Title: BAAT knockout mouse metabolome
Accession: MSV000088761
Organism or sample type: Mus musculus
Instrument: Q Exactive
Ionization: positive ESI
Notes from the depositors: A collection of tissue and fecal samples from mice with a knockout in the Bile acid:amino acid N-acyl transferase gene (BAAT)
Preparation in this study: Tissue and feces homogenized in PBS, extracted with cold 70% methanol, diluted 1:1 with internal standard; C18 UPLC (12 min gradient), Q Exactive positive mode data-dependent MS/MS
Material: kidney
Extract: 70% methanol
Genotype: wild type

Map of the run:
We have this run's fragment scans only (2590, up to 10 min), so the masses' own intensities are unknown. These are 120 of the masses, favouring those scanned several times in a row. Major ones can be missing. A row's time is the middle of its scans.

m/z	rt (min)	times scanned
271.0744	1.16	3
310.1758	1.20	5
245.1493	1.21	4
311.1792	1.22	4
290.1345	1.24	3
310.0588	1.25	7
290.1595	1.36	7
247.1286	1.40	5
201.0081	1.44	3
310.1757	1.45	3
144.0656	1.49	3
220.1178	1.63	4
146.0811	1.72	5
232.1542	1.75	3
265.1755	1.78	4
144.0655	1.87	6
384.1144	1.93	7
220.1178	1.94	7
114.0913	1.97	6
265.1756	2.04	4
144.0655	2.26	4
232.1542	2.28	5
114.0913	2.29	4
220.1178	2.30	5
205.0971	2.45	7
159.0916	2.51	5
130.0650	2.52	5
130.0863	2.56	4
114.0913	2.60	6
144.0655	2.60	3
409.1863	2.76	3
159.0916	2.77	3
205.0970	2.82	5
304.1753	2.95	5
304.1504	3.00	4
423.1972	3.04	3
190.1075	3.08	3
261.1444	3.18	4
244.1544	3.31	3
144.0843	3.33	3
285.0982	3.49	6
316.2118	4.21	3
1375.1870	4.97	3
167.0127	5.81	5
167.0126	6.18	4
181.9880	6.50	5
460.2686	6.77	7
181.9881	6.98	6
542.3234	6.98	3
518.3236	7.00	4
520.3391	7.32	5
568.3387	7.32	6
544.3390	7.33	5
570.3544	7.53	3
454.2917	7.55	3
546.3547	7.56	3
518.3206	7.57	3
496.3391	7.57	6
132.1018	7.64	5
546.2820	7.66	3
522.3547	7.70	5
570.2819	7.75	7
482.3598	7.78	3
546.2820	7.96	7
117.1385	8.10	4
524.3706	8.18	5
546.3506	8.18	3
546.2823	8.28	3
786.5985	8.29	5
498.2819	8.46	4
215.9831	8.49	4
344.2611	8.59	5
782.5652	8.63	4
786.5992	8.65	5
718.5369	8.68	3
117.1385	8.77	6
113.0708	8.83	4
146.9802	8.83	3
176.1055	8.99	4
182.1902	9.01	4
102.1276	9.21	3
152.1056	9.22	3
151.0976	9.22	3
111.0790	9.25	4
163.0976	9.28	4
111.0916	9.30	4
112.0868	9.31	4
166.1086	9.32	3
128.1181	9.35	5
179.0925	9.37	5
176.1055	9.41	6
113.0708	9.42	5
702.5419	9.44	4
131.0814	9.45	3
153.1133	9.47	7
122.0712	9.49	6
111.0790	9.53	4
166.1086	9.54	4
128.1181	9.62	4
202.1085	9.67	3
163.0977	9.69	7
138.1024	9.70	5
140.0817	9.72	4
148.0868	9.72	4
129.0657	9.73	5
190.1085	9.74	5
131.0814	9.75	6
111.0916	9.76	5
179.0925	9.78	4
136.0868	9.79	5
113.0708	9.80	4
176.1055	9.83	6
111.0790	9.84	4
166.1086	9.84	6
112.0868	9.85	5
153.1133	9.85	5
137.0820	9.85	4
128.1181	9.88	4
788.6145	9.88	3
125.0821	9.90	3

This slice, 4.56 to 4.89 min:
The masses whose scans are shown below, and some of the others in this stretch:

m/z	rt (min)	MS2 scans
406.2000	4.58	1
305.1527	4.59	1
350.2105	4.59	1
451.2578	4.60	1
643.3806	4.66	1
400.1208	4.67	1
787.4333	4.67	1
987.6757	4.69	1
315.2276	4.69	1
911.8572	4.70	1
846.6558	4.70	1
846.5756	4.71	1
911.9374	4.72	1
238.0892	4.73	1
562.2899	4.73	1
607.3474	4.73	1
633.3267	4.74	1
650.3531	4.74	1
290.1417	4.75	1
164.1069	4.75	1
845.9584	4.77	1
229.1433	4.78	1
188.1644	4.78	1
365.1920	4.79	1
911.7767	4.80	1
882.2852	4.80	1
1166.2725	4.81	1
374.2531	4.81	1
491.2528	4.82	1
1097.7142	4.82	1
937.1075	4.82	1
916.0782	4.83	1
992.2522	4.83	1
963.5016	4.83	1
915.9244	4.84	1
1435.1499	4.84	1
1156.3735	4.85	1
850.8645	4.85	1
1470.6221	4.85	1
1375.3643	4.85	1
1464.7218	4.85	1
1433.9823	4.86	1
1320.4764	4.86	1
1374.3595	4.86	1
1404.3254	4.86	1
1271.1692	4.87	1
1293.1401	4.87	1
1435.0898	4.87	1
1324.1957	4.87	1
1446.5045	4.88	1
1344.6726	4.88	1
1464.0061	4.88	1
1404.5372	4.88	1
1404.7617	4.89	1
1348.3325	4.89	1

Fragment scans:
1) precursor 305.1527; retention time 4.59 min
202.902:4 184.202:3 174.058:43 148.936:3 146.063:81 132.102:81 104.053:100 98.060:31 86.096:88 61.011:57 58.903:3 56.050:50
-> [M+H]+ of C13H24N2O4S; a weak lead is N-acetyl-methionyl-leucine, CSCCC(NC(C)=O)C(=O)NC(CC(C)C)C(=O)O or something close to it.
Possible structures for C13H24N2O4S [M+H]+ (probability):
N-acetyl-methionyl-leucine, CSCCC(NC(C)=O)C(=O)NC(CC(C)C)C(=O)O: 42%
N-acetyl-methionyl-isoleucine, CCC(C)C(NC(=O)C(CCSC)NC(C)=O)C(=O)O: 10%
not listed: 48%
Fragment ions:
56.050 C3H6N+
61.011 C2H5S+
86.096 C5H12N+
98.060 C5H8NO+
104.053 C4H10NS+
132.102 C6H14NO2+
146.063 C6H12NOS+
174.058 C7H12NO2S+

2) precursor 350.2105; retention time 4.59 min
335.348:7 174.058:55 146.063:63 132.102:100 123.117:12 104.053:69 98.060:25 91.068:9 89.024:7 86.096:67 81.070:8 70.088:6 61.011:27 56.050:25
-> Ranked ion formulas (unconfirmed): C15H32N3O4S+, score 0.55. If right, neutral C15H31N3O4S, [M+H]+. If C15H32N3O4S+: peaks explained: 174.058 C7H12NO2S+, 146.063 C6H12NOS+, 132.102 C6H14NO2+, 123.117 C9H15+, 104.053 C4H10NS+, 98.060 C5H8NO+, 89.024 C3H5O3+, 86.096 C5H12N+, 81.070 C6H9+, 61.011 C2H5S+, 56.050 C3H6N+.

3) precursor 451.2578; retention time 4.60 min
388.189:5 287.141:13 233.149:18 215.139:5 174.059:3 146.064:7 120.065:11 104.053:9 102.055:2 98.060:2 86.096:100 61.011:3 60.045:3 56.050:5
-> By mass alone: 120.065 C4H10NO3+, 86.096 C5H12N+. Ranked ion formulas (unconfirmed): C19H39N4O6S+, score 0.32.

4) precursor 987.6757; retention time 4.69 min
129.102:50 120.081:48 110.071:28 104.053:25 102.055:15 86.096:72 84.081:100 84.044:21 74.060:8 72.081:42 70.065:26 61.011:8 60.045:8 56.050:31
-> By mass alone: 129.102 C6H13N2O+, 120.081 C8H10N+, 110.071 C5H8N3+, 102.055 C4H8NO2+, 86.096 C5H12N+, 84.081 C5H10N+, 84.044 C4H6NO+, 74.060 C3H8NO+, 72.081 C4H10N+, 70.065 C4H8N+, 60.045 C2H6NO+, 56.050 C3H6N+.

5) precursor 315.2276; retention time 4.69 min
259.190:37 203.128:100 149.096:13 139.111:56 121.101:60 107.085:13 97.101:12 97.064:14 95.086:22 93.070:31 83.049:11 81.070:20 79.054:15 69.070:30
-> Best ion formula, uncertain: C16H31N2O4+. Another ion of the same compound would help confirm this.
Fragment ions:
69.070 C5H9+
79.054 C6H7+
81.070 C6H9+
83.049 C5H7O+
93.070 C7H9+
95.086 C7H11+
97.064 C6H9O+
97.101 C7H13+
107.085 C8H11+
121.101 C9H13+
139.111 C9H15O+
149.096 C10H13O+
203.128 C10H19O4+
259.190 C14H27O4+

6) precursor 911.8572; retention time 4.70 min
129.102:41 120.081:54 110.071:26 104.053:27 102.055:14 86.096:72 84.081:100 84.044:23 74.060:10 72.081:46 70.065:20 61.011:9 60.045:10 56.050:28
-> By mass alone: 129.102 C6H13N2O+, 120.081 C8H10N+, 110.071 C5H8N3+, 102.055 C4H8NO2+, 86.096 C5H12N+, 84.081 C5H10N+, 84.044 C4H6NO+, 74.060 C3H8NO+, 72.081 C4H10N+, 70.065 C4H8N+, 60.045 C2H6NO+, 56.050 C3H6N+.

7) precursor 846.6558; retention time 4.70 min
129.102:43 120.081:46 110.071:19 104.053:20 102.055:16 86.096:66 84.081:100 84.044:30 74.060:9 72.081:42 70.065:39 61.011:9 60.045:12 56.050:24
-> By mass alone: 129.102 C6H13N2O+, 120.081 C8H10N+, 110.071 C5H8N3+, 102.055 C4H8NO2+, 86.096 C5H12N+, 84.081 C5H10N+, 84.044 C4H6NO+, 74.060 C3H8NO+, 72.081 C4H10N+, 70.065 C4H8N+, 60.045 C2H6NO+, 56.050 C3H6N+.

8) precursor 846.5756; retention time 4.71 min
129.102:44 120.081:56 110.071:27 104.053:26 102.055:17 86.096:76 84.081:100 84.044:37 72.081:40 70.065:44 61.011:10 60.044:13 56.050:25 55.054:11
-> By mass alone: 129.102 C6H13N2O+, 120.081 C8H10N+, 110.071 C5H8N3+, 102.055 C4H8NO2+, 86.096 C5H12N+, 84.081 C5H10N+, 84.044 C4H6NO+, 72.081 C4H10N+, 70.065 C4H8N+, 60.044 C2H6NO+, 56.050 C3H6N+, 55.054 C4H7+.

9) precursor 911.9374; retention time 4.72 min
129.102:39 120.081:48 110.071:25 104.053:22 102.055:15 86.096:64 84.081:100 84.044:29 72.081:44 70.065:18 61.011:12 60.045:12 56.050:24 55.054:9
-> By mass alone: 129.102 C6H13N2O+, 120.081 C8H10N+, 110.071 C5H8N3+, 102.055 C4H8NO2+, 86.096 C5H12N+, 84.081 C5H10N+, 84.044 C4H6NO+, 72.081 C4H10N+, 70.065 C4H8N+, 60.045 C2H6NO+, 56.050 C3H6N+, 55.054 C4H7+.

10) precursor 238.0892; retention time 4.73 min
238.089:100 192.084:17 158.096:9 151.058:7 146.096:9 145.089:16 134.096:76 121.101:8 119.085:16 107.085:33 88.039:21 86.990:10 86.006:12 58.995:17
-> [M+H]+ of C12H15NO2S; a weak lead is 2-(3,4-dimethylphenyl)-1,3-thiazolidine-4-carboxylic acid, Cc1ccc(C2NC(C(=O)O)CS2)cc1C or something close to it.
Fragment ions:
58.995 C2H3S+
86.006 C3H4NS+
86.990 C3H3OS+
88.039 C3H6NO2+
107.085 C8H11+
119.085 C9H11+
121.101 C9H13+
134.096 C9H12N+
145.089 C10H11N+•
146.096 C10H12N+
151.058 C9H11S+
158.096 C11H12N+
192.084 C11H14NS+
238.089 precursor

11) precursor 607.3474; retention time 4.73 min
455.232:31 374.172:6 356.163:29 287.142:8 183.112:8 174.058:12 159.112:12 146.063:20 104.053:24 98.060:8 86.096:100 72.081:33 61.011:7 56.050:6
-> C26H51N6O8S+; most likely C26H47N5O8S as [M+NH4]+. No structure assigned.
Possible structures for C26H47N5O8S [M+NH4]+ (probability):
CSCCC(NC(C)=O)C(=O)NC(CC(C)C)C(=O)NC(CO)C(=O)NC(C(=O)NC(C(=O)O)C(C)C)C(C)C (in silico): 11%
not listed: 89%
Fragment ions:
56.050 C3H6N+
61.011 C2H5S+
72.081 C4H10N+
86.096 C5H12N+
98.060 C5H8NO+
104.053 C4H10NS+
146.063 C6H12NOS+
159.112 C7H15N2O2+
174.058 C7H12NO2S+
183.112 C9H15N2O2+
287.142 C13H23N2O3S+
356.163 C16H26N3O4S+
455.232 C23H37NO6S+•

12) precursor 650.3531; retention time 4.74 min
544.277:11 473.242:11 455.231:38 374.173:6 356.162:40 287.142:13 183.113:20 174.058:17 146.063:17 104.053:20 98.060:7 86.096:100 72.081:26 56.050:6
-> C27H52N7O9S+; most likely C27H48N6O9S as [M+NH4]+. No structure assigned.
Possible structures for C27H48N6O9S [M+NH4]+ (probability):
CSCCC(NC(C)=O)C(=O)NC(CC(C)C)C(=O)NC(CO)C(=O)NC(C(=O)NC(C)C(=O)NC(C)C(=O)O)C(C)C (in silico): 14%
not listed: 86%
Fragment ions:
56.050 C3H6N+
72.081 C4H10N+
86.096 C5H12N+
98.060 C5H8NO+
104.053 C4H10NS+
146.063 C6H12NOS+
174.058 C7H12NO2S+
183.113 C9H15N2O2+
356.162 C20H18N7+
374.173 C16H28N3O5S+
473.242 C21H37N4O6S+

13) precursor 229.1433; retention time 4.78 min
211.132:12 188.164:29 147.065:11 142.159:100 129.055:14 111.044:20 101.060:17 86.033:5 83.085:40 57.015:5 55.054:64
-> Best ion formula, uncertain: C12H21O4+.
Fragment ions:
55.054 C4H7+
83.085 C6H11+
101.060 C5H9O2+
111.044 C6H7O2+
129.055 C6H9O3+
147.065 C6H11O4+
211.132 C12H19O3+

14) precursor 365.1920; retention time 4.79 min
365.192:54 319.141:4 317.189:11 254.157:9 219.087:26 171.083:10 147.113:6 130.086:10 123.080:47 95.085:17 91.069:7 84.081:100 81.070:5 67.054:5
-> C16H33N2O3S2+; most likely C16H32N2O3S2 as [M+H]+. No structure assigned. Likely class: Carboxylic acids and derivatives.
Possible structures for C16H32N2O3S2 [M+H]+ (probability):
CSCCC(CCCCC(=O)NCCCCC(N)C(=O)O)SC (in silico): 18%
not listed: 82%
Fragment ions:
67.054 C5H7+
81.070 C6H9+
84.081 C5H10N+
95.085 C7H11+
123.080 C8H11O+
130.086 C6H12NO2+
147.113 C6H15N2O2+
171.083 C9H15OS+
219.087 C10H19OS2+
254.157 C14H24NOS+
317.189 C15H29N2O3S+
365.192 precursor

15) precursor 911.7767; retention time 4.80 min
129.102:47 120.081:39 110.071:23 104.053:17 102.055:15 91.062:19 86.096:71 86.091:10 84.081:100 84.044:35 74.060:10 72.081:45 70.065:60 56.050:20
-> By mass alone: 129.102 C6H13N2O+, 120.081 C8H10N+, 110.071 C5H8N3+, 102.055 C4H8NO2+, 86.096 C5H12N+, 84.081 C5H10N+, 84.044 C4H6NO+, 74.060 C3H8NO+, 72.081 C4H10N+, 70.065 C4H8N+, 56.050 C3H6N+.

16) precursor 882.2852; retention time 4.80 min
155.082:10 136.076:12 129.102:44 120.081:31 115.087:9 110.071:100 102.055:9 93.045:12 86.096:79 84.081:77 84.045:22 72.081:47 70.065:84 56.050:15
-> By mass alone: 136.076 C8H10NO+, 129.102 C6H13N2O+, 120.081 C8H10N+, 115.087 C5H11N2O+, 110.071 C5H8N3+, 102.055 C4H8NO2+, 93.045 C5H5N2+, 86.096 C5H12N+, 84.081 C5H10N+, 84.045 C4H6NO+, 72.081 C4H10N+, 70.065 C4H8N+, 56.050 C3H6N+.

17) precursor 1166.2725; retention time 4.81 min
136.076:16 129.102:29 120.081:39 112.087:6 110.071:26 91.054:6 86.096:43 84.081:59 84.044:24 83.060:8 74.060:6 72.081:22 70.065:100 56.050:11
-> By mass alone: 136.076 C8H10NO+, 129.102 C6H13N2O+, 120.081 C8H10N+, 112.087 C5H10N3+, 110.071 C5H8N3+, 91.054 C7H7+, 86.096 C5H12N+, 84.081 C5H10N+, 84.044 C4H6NO+, 83.060 C4H7N2+, 74.060 C3H8NO+, 72.081 C4H10N+, 70.065 C4H8N+, 56.050 C3H6N+.

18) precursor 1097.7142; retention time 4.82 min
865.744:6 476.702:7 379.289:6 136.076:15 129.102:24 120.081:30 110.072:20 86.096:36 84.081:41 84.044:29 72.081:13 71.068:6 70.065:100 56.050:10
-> By mass alone: 136.076 C8H10NO+, 129.102 C6H13N2O+, 120.081 C8H10N+, 86.096 C5H12N+, 84.081 C5H10N+, 84.044 C4H6NO+, 72.081 C4H10N+, 70.065 C4H8N+, 56.050 C3H6N+.

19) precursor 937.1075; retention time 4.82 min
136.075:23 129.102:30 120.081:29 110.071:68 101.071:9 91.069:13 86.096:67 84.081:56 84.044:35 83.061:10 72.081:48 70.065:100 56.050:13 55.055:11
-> By mass alone: 136.075 C8H10NO+, 129.102 C6H13N2O+, 120.081 C8H10N+, 110.071 C5H8N3+, 101.071 C4H9N2O+, 86.096 C5H12N+, 84.081 C5H10N+, 84.044 C4H6NO+, 83.061 C4H7N2+, 72.081 C4H10N+, 70.065 C4H8N+, 56.050 C3H6N+, 55.055 C4H7+.

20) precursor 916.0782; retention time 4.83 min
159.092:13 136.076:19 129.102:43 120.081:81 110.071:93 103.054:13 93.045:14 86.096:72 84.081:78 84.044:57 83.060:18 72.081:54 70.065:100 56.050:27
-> By mass alone: 136.076 C8H10NO+, 129.102 C6H13N2O+, 120.081 C8H10N+, 110.071 C5H8N3+, 103.054 C8H7+, 93.045 C5H5N2+, 86.096 C5H12N+, 84.081 C5H10N+, 84.044 C4H6NO+, 83.060 C4H7N2+, 72.081 C4H10N+, 70.065 C4H8N+, 56.050 C3H6N+.

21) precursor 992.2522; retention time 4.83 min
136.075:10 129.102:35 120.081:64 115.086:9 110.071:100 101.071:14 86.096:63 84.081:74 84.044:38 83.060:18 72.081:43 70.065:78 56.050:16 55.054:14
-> By mass alone: 136.075 C8H10NO+, 129.102 C6H13N2O+, 120.081 C8H10N+, 115.086 C5H11N2O+, 110.071 C5H8N3+, 101.071 C4H9N2O+, 86.096 C5H12N+, 84.081 C5H10N+, 84.044 C4H6NO+, 83.060 C4H7N2+, 72.081 C4H10N+, 70.065 C4H8N+, 56.050 C3H6N+, 55.054 C4H7+.

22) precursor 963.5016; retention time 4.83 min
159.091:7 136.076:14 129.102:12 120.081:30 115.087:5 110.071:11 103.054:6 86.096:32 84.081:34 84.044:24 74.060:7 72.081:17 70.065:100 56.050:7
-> By mass alone: 159.091 C10H11N2+, 136.076 C8H10NO+, 129.102 C6H13N2O+, 120.081 C8H10N+, 110.071 C5H8N3+, 103.054 C8H7+, 86.096 C5H12N+, 84.081 C5H10N+, 84.044 C4H6NO+, 74.060 C3H8NO+, 72.081 C4H10N+, 70.065 C4H8N+, 56.050 C3H6N+.

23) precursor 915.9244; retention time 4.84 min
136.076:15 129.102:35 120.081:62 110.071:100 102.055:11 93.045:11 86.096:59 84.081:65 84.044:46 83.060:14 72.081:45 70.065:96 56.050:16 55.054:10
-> By mass alone: 136.076 C8H10NO+, 129.102 C6H13N2O+, 120.081 C8H10N+, 110.071 C5H8N3+, 102.055 C4H8NO2+, 93.045 C5H5N2+, 86.096 C5H12N+, 84.081 C5H10N+, 84.044 C4H6NO+, 83.060 C4H7N2+, 72.081 C4H10N+, 70.065 C4H8N+, 56.050 C3H6N+, 55.054 C4H7+.

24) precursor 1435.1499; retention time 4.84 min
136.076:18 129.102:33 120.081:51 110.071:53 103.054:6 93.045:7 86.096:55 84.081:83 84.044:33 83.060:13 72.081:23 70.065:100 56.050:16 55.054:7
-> By mass alone: 136.076 C8H10NO+, 129.102 C6H13N2O+, 120.081 C8H10N+, 110.071 C5H8N3+, 103.054 C8H7+, 93.045 C5H5N2+, 86.096 C5H12N+, 84.081 C5H10N+, 84.044 C4H6NO+, 83.060 C4H7N2+, 72.081 C4H10N+, 70.065 C4H8N+, 56.050 C3H6N+, 55.054 C4H7+.

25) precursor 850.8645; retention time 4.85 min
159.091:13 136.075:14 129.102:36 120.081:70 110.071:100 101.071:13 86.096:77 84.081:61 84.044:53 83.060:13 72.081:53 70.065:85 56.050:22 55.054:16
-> By mass alone: 136.075 C8H10NO+, 129.102 C6H13N2O+, 120.081 C8H10N+, 110.071 C5H8N3+, 101.071 C4H9N2O+, 86.096 C5H12N+, 84.081 C5H10N+, 84.044 C4H6NO+, 83.060 C4H7N2+, 72.081 C4H10N+, 70.065 C4H8N+, 56.050 C3H6N+, 55.054 C4H7+.

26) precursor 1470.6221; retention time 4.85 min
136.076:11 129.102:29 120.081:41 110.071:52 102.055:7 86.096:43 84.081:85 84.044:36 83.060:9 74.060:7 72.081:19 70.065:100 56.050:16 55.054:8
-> By mass alone: 136.076 C8H10NO+, 129.102 C6H13N2O+, 120.081 C8H10N+, 110.071 C5H8N3+, 102.055 C4H8NO2+, 86.096 C5H12N+, 84.081 C5H10N+, 84.044 C4H6NO+, 83.060 C4H7N2+, 74.060 C3H8NO+, 72.081 C4H10N+, 70.065 C4H8N+, 56.050 C3H6N+, 55.054 C4H7+.

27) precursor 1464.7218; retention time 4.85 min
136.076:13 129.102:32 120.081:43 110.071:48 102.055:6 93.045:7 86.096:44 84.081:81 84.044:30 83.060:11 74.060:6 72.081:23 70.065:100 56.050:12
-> By mass alone: 136.076 C8H10NO+, 129.102 C6H13N2O+, 120.081 C8H10N+, 110.071 C5H8N3+, 102.055 C4H8NO2+, 93.045 C5H5N2+, 86.096 C5H12N+, 84.081 C5H10N+, 84.044 C4H6NO+, 83.060 C4H7N2+, 74.060 C3H8NO+, 72.081 C4H10N+, 70.065 C4H8N+, 56.050 C3H6N+.

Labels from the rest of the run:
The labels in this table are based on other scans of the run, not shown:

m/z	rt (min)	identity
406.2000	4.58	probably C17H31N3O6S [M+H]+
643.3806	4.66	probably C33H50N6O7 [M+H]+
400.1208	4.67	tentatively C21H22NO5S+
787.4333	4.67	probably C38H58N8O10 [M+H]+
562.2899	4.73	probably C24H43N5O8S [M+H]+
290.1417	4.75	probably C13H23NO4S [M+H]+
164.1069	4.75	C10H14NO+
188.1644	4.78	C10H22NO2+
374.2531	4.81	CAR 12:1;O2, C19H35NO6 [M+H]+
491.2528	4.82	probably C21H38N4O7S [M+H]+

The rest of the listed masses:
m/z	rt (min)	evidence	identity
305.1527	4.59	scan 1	tentatively N-acetyl-methionyl-leucine or an isomer, C13H24N2O4S [M+H]+
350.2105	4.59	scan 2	unlabelled
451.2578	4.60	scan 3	unlabelled
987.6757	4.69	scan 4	unlabelled
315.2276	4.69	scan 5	tentatively C16H31N2O4+
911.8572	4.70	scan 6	unlabelled
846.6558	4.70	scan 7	unlabelled
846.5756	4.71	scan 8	unlabelled
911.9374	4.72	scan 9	unlabelled
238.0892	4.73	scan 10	tentatively 2-(3,4-dimethylphenyl)-1,3-thiazolidine-4-carboxylic acid or an isomer, C12H15NO2S [M+H]+
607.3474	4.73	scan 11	probably C26H47N5O8S [M+NH4]+
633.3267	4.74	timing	probably [M+H]+ of the molecule that gives 650.3531 (C27H48N6O9S)
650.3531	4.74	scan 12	probably C27H48N6O9S [M+NH4]+
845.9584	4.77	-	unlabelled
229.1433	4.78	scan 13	tentatively C12H21O4+
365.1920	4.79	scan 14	probably C16H32N2O3S2 [M+H]+
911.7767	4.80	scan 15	unlabelled
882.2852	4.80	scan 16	unlabelled
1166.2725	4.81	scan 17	unlabelled
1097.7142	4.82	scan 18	unlabelled
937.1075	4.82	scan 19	unlabelled
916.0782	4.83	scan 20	unlabelled
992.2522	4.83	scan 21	unlabelled
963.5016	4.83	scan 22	unlabelled
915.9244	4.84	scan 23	unlabelled
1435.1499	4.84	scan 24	unlabelled
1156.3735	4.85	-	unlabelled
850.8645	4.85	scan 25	unlabelled
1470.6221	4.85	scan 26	unlabelled
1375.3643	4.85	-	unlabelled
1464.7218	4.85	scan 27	unlabelled
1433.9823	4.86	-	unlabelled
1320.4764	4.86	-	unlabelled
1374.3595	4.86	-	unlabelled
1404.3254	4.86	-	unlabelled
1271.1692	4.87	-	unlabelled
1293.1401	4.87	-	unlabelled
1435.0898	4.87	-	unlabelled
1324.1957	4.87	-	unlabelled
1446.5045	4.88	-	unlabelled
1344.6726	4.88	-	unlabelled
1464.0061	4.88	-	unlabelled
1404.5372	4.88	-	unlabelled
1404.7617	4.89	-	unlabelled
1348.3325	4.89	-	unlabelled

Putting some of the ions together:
- At 4.74 min, 2 masses probably come from one molecule, C27H48N6O9S: 650.3531 [M+NH4]+ and 633.3267 [M+H]+.